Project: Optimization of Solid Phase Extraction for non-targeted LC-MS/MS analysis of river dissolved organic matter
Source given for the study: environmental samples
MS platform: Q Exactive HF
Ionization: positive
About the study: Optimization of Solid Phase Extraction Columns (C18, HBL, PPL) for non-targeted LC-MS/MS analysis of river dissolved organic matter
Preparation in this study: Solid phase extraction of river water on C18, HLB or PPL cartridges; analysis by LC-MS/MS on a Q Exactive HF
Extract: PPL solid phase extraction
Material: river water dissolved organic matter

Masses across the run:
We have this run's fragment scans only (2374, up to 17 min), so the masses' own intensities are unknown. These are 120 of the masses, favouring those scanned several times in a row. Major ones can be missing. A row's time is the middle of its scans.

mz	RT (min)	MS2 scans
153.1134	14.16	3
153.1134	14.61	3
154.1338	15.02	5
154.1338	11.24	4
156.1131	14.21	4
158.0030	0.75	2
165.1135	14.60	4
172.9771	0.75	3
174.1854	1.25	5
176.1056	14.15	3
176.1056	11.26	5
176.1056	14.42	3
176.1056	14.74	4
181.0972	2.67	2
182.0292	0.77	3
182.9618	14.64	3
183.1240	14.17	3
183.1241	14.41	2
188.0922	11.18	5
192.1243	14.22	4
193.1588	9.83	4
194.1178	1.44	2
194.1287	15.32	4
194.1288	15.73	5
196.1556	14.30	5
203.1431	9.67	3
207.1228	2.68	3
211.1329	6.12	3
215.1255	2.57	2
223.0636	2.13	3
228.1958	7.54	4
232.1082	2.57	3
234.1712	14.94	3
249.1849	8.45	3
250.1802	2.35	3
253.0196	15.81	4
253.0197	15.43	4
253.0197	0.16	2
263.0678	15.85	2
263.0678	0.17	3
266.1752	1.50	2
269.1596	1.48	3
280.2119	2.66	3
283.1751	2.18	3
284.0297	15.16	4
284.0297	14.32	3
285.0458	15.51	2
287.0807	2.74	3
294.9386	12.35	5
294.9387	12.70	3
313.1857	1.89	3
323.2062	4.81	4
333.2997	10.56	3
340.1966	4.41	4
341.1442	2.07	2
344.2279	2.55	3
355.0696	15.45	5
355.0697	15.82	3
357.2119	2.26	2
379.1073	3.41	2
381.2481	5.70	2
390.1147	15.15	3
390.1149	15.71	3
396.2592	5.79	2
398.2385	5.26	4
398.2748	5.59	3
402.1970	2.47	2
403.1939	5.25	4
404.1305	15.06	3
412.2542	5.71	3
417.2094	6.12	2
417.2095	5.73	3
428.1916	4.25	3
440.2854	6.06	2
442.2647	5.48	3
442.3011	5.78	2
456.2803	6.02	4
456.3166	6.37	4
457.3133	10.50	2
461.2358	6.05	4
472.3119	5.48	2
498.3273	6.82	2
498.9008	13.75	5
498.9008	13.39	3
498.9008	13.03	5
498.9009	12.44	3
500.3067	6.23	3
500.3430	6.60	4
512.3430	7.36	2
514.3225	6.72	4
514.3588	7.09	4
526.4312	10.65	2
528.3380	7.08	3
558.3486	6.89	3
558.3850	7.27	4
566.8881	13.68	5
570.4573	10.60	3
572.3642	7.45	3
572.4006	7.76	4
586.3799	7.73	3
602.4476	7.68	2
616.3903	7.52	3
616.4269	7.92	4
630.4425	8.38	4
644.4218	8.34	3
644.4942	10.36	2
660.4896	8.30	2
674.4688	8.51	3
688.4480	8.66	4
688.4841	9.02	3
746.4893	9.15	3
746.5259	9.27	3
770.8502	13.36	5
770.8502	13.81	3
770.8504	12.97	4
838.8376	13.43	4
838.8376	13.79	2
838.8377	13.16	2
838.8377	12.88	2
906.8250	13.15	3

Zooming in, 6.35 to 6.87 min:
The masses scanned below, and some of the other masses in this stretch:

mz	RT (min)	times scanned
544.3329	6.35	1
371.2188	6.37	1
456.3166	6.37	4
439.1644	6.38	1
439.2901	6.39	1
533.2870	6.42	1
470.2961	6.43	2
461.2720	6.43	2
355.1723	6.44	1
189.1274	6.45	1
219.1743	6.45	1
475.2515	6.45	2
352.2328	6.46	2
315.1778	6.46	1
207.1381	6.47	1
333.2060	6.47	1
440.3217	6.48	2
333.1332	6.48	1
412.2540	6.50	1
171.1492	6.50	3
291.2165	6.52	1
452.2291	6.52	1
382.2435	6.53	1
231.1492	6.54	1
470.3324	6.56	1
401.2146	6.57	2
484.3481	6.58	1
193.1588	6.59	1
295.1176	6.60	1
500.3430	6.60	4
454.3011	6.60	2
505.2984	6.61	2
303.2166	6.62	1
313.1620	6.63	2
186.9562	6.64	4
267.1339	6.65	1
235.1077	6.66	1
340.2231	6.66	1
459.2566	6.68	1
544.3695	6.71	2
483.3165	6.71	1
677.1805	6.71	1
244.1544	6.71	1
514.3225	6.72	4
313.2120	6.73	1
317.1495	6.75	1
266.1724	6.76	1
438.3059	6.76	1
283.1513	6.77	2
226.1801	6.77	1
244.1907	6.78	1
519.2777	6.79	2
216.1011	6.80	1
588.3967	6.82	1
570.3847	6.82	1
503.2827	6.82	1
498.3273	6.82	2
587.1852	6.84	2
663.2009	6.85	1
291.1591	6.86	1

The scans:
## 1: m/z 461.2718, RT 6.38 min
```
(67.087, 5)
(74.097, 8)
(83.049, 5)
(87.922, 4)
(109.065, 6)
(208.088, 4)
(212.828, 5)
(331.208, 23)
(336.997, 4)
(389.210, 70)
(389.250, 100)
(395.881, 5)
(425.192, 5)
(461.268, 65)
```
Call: Fragments with one fitting formula: 109.065 C7H9O+, 74.097 C4H12N+. Formula: undetermined. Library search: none.

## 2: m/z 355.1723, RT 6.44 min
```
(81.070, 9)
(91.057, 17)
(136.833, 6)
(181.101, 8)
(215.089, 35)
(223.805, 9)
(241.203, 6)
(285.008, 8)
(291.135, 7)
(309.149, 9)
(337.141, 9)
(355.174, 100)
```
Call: Fragments with one fitting formula: 81.070 C6H9+. Candidate ion formulas, none certain: C22H27O2S+ 0.10. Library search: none.

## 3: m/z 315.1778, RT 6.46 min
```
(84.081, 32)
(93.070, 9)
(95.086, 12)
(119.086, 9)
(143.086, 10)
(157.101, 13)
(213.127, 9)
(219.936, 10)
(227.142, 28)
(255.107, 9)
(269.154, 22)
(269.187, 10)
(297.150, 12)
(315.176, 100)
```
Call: Fragments with one fitting formula: 157.101 C12H13+, 143.086 C11H11+, 119.086 C9H11+, 95.086 C7H11+, 93.070 C7H9+. Formula: undetermined. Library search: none.

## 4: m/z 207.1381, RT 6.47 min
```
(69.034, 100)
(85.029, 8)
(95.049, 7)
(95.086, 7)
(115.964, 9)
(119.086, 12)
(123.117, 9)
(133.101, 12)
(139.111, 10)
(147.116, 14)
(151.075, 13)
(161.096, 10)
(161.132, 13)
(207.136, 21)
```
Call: C13H19O2+; most likely C13H18O2 as [M+H]+. No structure assigned. Estimated probability 0.84.
Ranked candidates for C13H18O2 [M+H]+:
- alpha-3-Oxo-damascone, CC=CC(=O)C1C(C)=CC(=O)CC1(C)C 0.26
- CC=CC(=O)C1C(C)(C)CC=C2OC21C 0.04
- CC=CC(=O)C12OC(C=C1C)CC2(C)C 0.03
- not listed 0.67
Assigned peaks:
- 207.136 C13H19O2+ precursor
- 161.132 C12H17+ loss of CH2O2
- 161.096 C11H13O+ loss of C2H6O
- 151.075 C9H11O2+ loss of C4H8
- 147.116 C11H15+ loss of C2H4O2
- 139.111 C9H15O+ loss of C4H4O
- 133.101 C10H13+ loss of C3H6O2
- 123.117 C9H15+ loss of C4H4O2
- 119.086 C9H11+ loss of C4H8O2
- 95.086 C7H11+
- 95.049 C6H7O+
- 85.029 C4H5O2+
- 69.034 C4H5O+

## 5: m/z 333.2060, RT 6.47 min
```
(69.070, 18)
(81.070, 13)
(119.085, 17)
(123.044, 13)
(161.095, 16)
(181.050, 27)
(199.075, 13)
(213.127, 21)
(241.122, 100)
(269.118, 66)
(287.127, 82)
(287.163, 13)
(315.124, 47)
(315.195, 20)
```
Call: C20H29O4+; most likely C20H28O4 as [M+H]+. No structure assigned.

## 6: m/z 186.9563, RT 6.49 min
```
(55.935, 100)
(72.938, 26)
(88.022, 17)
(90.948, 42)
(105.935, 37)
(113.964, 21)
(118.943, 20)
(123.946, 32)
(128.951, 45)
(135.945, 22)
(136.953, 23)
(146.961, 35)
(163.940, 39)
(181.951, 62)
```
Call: Likely inorganic or metal-containing ion. Estimated probability 0.80.

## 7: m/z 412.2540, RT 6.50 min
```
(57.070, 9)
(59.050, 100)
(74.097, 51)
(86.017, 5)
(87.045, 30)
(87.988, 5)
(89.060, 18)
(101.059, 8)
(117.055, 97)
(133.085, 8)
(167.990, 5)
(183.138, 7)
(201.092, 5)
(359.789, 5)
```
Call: Best ion formula, uncertain: C18H38NO9+. Estimated probability 0.65.
Assigned peaks:
- 201.092 C13H13O2+
- 183.138 C11H19O2+
- 133.085 C6H13O3+
- 117.055 C5H9O3+
- 101.059 C5H9O2+
- 89.060 C4H9O2+
- 87.045 C4H7O2+
- 59.050 C3H7O+
- 57.070 C4H9+

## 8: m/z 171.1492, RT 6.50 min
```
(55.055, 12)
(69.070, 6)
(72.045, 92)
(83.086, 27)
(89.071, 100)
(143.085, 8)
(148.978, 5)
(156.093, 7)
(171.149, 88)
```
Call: C9H19N2O+; most likely C9H18N2O as [M+H]+. No structure assigned. Estimated probability 0.89.
Ranked candidates for C9H18N2O [M+H]+:
- 3-Cyclohexyl-1,1-dimethylurea, CN(C)C(=O)NC1CCCCC1 0.24
- not listed 0.76
Assigned peaks:
- 171.149 C9H19N2O+ precursor
- 89.071 C3H9N2O+ loss of C6H10
- 83.086 C6H11+ loss of C3H8N2O
- 72.045 C3H6NO+ loss of C6H13N
- 69.070 C5H9+
- 55.055 C4H7+

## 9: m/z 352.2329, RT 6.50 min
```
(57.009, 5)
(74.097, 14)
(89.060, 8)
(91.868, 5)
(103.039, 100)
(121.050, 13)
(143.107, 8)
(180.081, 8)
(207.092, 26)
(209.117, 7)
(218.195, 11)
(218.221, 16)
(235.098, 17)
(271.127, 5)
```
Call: Best ion formula, uncertain: C16H34NO7+. Estimated probability 0.71.
Ranked candidates for C16H30O7 [M+NH4]+:
- CC(C)(C)OC(=O)COCCOCCOCC(=O)OC(C)(C)C 0.39
- not listed 0.61
Assigned peaks:
- 143.107 C8H15O2+
- 121.050 C4H9O4+
- 103.039 C4H7O3+
- 89.060 C4H9O2+

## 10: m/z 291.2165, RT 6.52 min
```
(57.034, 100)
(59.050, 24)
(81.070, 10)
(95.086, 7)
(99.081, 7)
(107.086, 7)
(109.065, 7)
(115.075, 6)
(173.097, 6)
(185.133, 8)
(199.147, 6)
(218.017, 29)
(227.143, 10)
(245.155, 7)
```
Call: C15H31O5+; most likely C15H30O5 as [M+H]+. No structure assigned. Estimated probability 0.88.
Ranked candidates for C15H30O5 [M+H]+:
- C=CCOCC(C)OCC(C)OCC(C)OCC(C)O 0.32
- not listed 0.68
Assigned peaks:
- 115.075 C6H11O2+
- 109.065 C7H9O+
- 107.086 C8H11+
- 99.081 C6H11O+
- 95.086 C7H11+
- 81.070 C6H9+
- 59.050 C3H7O+
- 57.034 C3H5O+

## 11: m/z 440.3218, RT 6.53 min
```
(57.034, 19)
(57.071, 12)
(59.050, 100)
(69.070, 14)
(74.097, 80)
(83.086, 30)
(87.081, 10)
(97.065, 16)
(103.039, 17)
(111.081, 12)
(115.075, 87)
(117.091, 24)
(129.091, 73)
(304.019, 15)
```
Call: Best ion formula, uncertain: C21H46NO8+. Estimated probability 0.73.
Assigned peaks:
- 129.091 C7H13O2+
- 117.091 C6H13O2+
- 115.075 C6H11O2+
- 111.081 C7H11O+
- 103.039 C4H7O3+
- 97.065 C6H9O+
- 87.081 C5H11O+
- 83.086 C6H11+
- 69.070 C5H9+
- 59.050 C3H7O+
- 57.071 C4H9+
- 57.034 C3H5O+

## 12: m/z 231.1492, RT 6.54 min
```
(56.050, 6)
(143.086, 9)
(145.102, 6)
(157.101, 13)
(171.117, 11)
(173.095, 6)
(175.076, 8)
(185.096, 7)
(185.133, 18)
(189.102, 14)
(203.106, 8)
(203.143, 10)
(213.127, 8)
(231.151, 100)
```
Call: Composition C14H19N2O+; not identified further. Estimated probability 0.94.
Assigned peaks:
- 231.151 C14H19N2O+ precursor
- 189.102 C11H13N2O+ loss of C3H6
- 185.096 C13H13O+ loss of CH6N2
- 171.117 C13H15+ loss of CH4N2O
- 157.101 C12H13+ loss of C2H6N2O
- 145.102 C11H13+ loss of C3H6N2O
- 143.086 C11H11+ loss of C3H8N2O
- 56.050 C3H6N+

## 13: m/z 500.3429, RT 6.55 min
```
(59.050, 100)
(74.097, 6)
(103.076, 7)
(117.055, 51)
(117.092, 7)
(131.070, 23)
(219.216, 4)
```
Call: C23H50NO10+; most likely C23H46O10 as [M+NH4]+. No structure assigned. Estimated probability 0.85.
Ranked candidates for C23H46O10 [M+NH4]+:
- CC(O)COC(C)COC(C)COC(C)COC(C)COC(C)COC(C)COCC(=O)O (in silico) 0.14
- CC(CO)OCC(C)OCC(C)OCC(C)OCC(C)OCC(C)OCC(C)OCC(=O)O (in silico) 0.04
- not listed 0.82
Assigned peaks:
- 131.070 C6H11O3+
- 117.092 C6H13O2+
- 117.055 C5H9O3+
- 103.076 C5H11O2+
- 59.050 C3H7O+

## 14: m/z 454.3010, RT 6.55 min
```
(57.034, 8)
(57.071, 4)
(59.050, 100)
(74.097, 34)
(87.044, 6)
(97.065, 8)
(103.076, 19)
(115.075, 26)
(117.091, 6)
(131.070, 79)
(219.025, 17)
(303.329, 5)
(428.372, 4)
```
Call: Best ion formula, uncertain: C21H44NO9+. Estimated probability 0.64.
Assigned peaks:
- 131.070 C6H11O3+
- 117.091 C6H13O2+
- 115.075 C6H11O2+
- 103.076 C5H11O2+
- 97.065 C6H9O+
- 87.044 C4H7O2+
- 59.050 C3H7O+
- 57.071 C4H9+
- 57.034 C3H5O+

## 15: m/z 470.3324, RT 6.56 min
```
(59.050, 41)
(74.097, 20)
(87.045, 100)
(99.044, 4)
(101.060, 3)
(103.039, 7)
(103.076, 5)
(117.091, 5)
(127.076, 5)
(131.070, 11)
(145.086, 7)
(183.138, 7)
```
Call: Best ion formula, uncertain: C22H48NO9+. Estimated probability 0.83.
Assigned peaks:
- 183.138 C11H19O2+
- 145.086 C7H13O3+
- 131.070 C6H11O3+
- 127.076 C7H11O2+
- 117.091 C6H13O2+
- 103.076 C5H11O2+
- 103.039 C4H7O3+
- 87.045 C4H7O2+
- 59.050 C3H7O+

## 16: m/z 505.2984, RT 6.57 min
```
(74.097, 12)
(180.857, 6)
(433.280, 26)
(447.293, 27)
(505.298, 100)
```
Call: Comes out with scan 13, and together they fit one molecule, C23H46O10, as [M+NH4]+ there and [M+Na]+ here. That would make the ion C23H46NaO10+.
Ranked candidates for C23H46O10 [M+Na]+:
- CCCCCCCOCCOCCOCCOCCOCCOCCOCCOCC(=O)O 0.25
- CCCCCCOCCOCCOCCOCCOCCOCCOCCOCCC(=O)O 0.23
- not listed 0.52
Assigned peaks:
- 505.298 C23H46NaO10+ precursor
- 447.293 C21H44NaO8+ loss of C2H2O2
- 433.280 C22H41O8+

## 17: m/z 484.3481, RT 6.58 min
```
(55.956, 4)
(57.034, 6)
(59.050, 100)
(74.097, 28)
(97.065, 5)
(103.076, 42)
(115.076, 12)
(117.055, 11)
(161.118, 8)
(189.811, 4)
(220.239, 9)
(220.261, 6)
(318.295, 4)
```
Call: Best ion formula, uncertain: C23H50NO9+. Estimated probability 0.57.
Assigned peaks:
- 161.118 C8H17O3+
- 117.055 C5H9O3+
- 115.076 C6H11O2+
- 103.076 C5H11O2+
- 97.065 C6H9O+
- 59.050 C3H7O+
- 57.034 C3H5O+

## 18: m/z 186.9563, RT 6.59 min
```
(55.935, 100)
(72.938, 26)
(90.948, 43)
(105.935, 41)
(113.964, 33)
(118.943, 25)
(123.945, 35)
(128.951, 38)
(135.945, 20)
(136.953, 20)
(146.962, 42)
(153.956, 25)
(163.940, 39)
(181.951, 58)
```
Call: Likely inorganic or metal-containing ion. Estimated probability 0.80.

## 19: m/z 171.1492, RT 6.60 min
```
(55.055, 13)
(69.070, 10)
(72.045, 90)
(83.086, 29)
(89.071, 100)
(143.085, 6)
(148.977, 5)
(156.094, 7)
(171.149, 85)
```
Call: C9H19N2O+; most likely C9H18N2O as [M+H]+. No structure assigned. Estimated probability 0.89.
Ranked candidates for C9H18N2O [M+H]+:
- 3-Cyclohexyl-1,1-dimethylurea, CN(C)C(=O)NC1CCCCC1 0.24
- not listed 0.76
Assigned peaks:
- 171.149 C9H19N2O+ precursor
- 89.071 C3H9N2O+ loss of C6H10
- 83.086 C6H11+ loss of C3H8N2O
- 72.045 C3H6NO+ loss of C6H13N
- 69.070 C5H9+
- 55.055 C4H7+

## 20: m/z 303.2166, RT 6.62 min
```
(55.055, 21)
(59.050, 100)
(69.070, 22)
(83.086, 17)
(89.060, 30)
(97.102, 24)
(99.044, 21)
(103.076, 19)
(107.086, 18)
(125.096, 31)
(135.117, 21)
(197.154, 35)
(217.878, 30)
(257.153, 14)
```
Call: Best ion formula, uncertain: C16H31O5+. Estimated probability 0.84.
Ranked candidates for C16H30O5 [M+H]+:
- C=CCCCCCCCC(=O)OCCOCCOCCO (in silico) 0.10
- not listed 0.90
Assigned peaks:
- 197.154 C12H21O2+
- 135.117 C10H15+
- 125.096 C8H13O+
- 107.086 C8H11+
- 103.076 C5H11O2+
- 99.044 C5H7O2+
- 97.102 C7H13+
- 89.060 C4H9O2+
- 83.086 C6H11+
- 69.070 C5H9+
- 59.050 C3H7O+
- 55.055 C4H7+

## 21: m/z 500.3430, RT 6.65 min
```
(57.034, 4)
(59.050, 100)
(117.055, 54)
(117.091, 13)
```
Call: C23H50NO10+; most likely C23H46O10 as [M+NH4]+. No structure assigned. Estimated probability 0.85.
Ranked candidates for C23H46O10 [M+NH4]+:
- CC(O)COC(C)COC(C)COC(C)COC(C)COC(C)COC(C)COCC(=O)O (in silico) 0.14
- CC(CO)OCC(C)OCC(C)OCC(C)OCC(C)OCC(C)OCC(C)OCC(=O)O (in silico) 0.04
- not listed 0.82
Assigned peaks:
- 117.091 C6H13O2+
- 117.055 C5H9O3+
- 59.050 C3H7O+

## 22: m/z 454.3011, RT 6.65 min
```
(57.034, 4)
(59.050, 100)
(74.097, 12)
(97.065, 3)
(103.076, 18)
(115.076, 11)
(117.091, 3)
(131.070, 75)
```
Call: Best ion formula, uncertain: C21H44NO9+. Estimated probability 0.64.
Assigned peaks:
- 131.070 C6H11O3+
- 115.076 C6H11O2+
- 103.076 C5H11O2+
- 59.050 C3H7O+

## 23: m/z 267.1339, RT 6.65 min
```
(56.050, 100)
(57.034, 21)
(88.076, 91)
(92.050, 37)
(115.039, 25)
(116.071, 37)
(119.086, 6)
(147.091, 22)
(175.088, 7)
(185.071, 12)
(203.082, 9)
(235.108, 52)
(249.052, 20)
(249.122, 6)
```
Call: C13H19N2O4+; most likely C13H18N2O4 as [M+H]+. No structure assigned. Estimated probability 0.86.
Assigned peaks:
- 235.108 C12H15N2O3+ loss of CH4O
- 203.082 C11H11N2O2+
- 185.071 C11H9N2O+
- 175.088 C10H11N2O+ loss of C3H8O3
- 147.091 C9H11N2+
- 119.086 C9H11+
- 116.071 C5H10NO2+
- 115.039 C5H7O3+
- 92.050 C6H6N+
- 88.076 C4H10NO+
- 57.034 C3H5O+
- 56.050 C3H6N+

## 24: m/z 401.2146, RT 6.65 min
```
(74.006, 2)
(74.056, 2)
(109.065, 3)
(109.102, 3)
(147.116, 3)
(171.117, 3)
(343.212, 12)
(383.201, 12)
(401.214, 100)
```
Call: Best ion formula, uncertain: C18H34NaO8+. This ion alone may not settle the call. Estimated probability 0.77.
Assigned peaks:
- 401.214 C18H34NaO8+ precursor
- 343.212 C18H31O6+
- 171.117 C13H15+
- 109.102 C8H13+
- 109.065 C7H9O+

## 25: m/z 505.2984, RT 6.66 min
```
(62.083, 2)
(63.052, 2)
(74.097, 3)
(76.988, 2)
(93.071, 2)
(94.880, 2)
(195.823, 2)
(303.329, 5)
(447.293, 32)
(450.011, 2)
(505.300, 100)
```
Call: Comes out with scan 13, and the two masses fit one molecule, C23H46O10, as [M+NH4]+ there and [M+Na]+ here. That would make the ion C23H46NaO10+.
Ranked candidates for C23H46O10 [M+Na]+:
- CCCCCCCOCCOCCOCCOCCOCCOCCOCCOCC(=O)O 0.25
- CCCCCCOCCOCCOCCOCCOCCOCCOCCOCCC(=O)O 0.23
- not listed 0.52
Assigned peaks:
- 505.300 C23H46NaO10+ precursor
- 447.293 C21H44NaO8+ loss of C2H2O2
- 93.071 C7H9+

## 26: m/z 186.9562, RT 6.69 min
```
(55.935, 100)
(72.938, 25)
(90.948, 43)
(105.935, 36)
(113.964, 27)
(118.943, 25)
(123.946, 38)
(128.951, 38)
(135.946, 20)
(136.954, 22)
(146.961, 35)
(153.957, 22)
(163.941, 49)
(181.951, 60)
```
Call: Likely inorganic or metal-containing ion. Estimated probability 0.80.

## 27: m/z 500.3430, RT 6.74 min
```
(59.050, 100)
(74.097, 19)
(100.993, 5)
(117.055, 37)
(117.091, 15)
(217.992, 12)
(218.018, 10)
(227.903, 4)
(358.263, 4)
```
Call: C23H50NO10+; most likely C23H46O10 as [M+NH4]+. No structure assigned. This scan alone may not settle the call. Estimated probability 0.79.
Ranked candidates for C23H46O10 [M+NH4]+:
- CC(O)COC(C)COC(C)COC(C)COC(C)COC(C)COC(C)COCC(=O)O (in silico) 0.10
- CC(CO)OCC(C)OCC(C)OCC(C)OCC(C)OCC(C)OCC(C)OCC(=O)O (in silico) 0.03
- not listed 0.87
Assigned peaks:
- 117.091 C6H13O2+
- 117.055 C5H9O3+
- 59.050 C3H7O+

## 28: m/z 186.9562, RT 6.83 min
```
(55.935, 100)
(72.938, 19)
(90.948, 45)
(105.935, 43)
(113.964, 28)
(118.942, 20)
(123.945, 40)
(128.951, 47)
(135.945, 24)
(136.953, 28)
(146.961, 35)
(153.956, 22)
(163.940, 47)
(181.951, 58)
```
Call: Likely inorganic or metal-containing ion. Estimated probability 0.80.

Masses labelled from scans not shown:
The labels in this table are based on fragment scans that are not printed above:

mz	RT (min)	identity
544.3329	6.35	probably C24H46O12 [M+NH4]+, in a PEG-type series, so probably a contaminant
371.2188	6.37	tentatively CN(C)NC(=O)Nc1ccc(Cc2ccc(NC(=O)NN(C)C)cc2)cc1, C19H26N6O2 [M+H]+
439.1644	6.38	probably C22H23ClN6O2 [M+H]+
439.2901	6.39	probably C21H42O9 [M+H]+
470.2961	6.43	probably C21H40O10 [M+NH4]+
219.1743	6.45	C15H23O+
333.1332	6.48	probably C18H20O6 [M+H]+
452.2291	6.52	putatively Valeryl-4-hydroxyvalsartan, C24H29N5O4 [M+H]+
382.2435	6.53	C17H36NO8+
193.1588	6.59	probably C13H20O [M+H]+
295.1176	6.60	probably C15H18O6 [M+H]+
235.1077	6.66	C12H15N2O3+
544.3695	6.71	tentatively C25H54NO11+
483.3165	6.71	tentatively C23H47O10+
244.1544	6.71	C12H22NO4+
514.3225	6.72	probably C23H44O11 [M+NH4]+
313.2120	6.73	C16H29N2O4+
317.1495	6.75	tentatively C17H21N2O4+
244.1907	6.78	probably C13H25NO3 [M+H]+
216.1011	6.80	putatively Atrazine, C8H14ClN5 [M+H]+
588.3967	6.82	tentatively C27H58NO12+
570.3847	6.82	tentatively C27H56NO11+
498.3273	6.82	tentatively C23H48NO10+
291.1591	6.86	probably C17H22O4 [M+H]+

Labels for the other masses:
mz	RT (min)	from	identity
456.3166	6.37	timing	probably [M+NH4]+ of the molecule that gives 439.2901 (C21H42O9)
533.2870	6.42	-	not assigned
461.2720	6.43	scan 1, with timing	probably [M+Na]+ of the molecule that gives 439.2901 (C21H42O9)
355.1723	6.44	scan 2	not assigned
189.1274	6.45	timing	probably [M+H-H2O]+ of the molecule that gives 207.1381 (C13H18O2)
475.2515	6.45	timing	probably [M+Na]+ of the molecule that gives 470.2961 (C21H40O10)
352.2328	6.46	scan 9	tentatively C16H34NO7+
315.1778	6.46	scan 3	not assigned
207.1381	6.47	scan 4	probably C13H18O2 [M+H]+
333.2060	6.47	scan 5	probably C20H28O4 [M+H]+
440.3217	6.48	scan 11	tentatively C21H46NO8+
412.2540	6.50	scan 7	tentatively C18H38NO9+, in a PEG-type series, so probably a contaminant
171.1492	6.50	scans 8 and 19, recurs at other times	probably C9H18N2O [M+H]+ (perhaps background, or a peak's tail)
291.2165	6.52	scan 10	probably C15H30O5 [M+H]+
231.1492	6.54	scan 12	C14H19N2O+
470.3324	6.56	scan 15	tentatively C22H48NO9+
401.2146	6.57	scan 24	tentatively C18H34NaO8+
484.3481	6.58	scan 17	tentatively C23H50NO9+
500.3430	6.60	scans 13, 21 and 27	probably C23H46O10 [M+NH4]+
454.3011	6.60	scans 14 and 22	tentatively C21H44NO9+
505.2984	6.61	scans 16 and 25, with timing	probably [M+Na]+ of the molecule that gives 500.3430 (C23H46O10)
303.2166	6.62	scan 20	tentatively C16H31O5+
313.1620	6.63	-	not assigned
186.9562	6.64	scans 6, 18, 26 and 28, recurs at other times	probably an inorganic or metal-containing ion (perhaps background, or a peak's tail)
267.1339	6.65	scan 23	probably C13H18N2O4 [M+H]+
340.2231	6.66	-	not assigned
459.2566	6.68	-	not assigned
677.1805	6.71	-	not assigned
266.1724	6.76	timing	probably [M+Na]+ of the molecule that gives 244.1907 (C13H25NO3)
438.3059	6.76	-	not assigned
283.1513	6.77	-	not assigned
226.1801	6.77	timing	probably [M+H-H2O]+ of the molecule that gives 244.1907 (C13H25NO3)
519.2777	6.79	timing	probably [M+Na]+ of the molecule that gives 514.3225 (C23H44O11)
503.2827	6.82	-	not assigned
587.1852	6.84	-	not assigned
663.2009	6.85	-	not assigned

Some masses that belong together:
- At 6.39 min, 3 masses probably come from one molecule, C21H42O9: 439.2901 [M+H]+, 461.2720 [M+Na]+ and 456.3166 [M+NH4]+.
- At 6.43 min, 2 masses probably come from one molecule, C21H40O10: 470.2961 [M+NH4]+ and 475.2515 [M+Na]+.
- At 6.47 min, 2 masses probably come from one molecule, C13H18O2: 207.1381 [M+H]+ and 189.1274 [M+H-H2O]+.
- At 6.60 min, 2 masses probably come from one molecule, C23H46O10: 500.3430 [M+NH4]+ and 505.2984 [M+Na]+.
- At 6.72 min, 2 masses probably come from one molecule, C23H44O11: 514.3225 [M+NH4]+ and 519.2777 [M+Na]+.
- At 6.78 min, 3 masses probably come from one molecule, C13H25NO3: 244.1907 [M+H]+, 266.1724 [M+Na]+ and 226.1801 [M+H-H2O]+.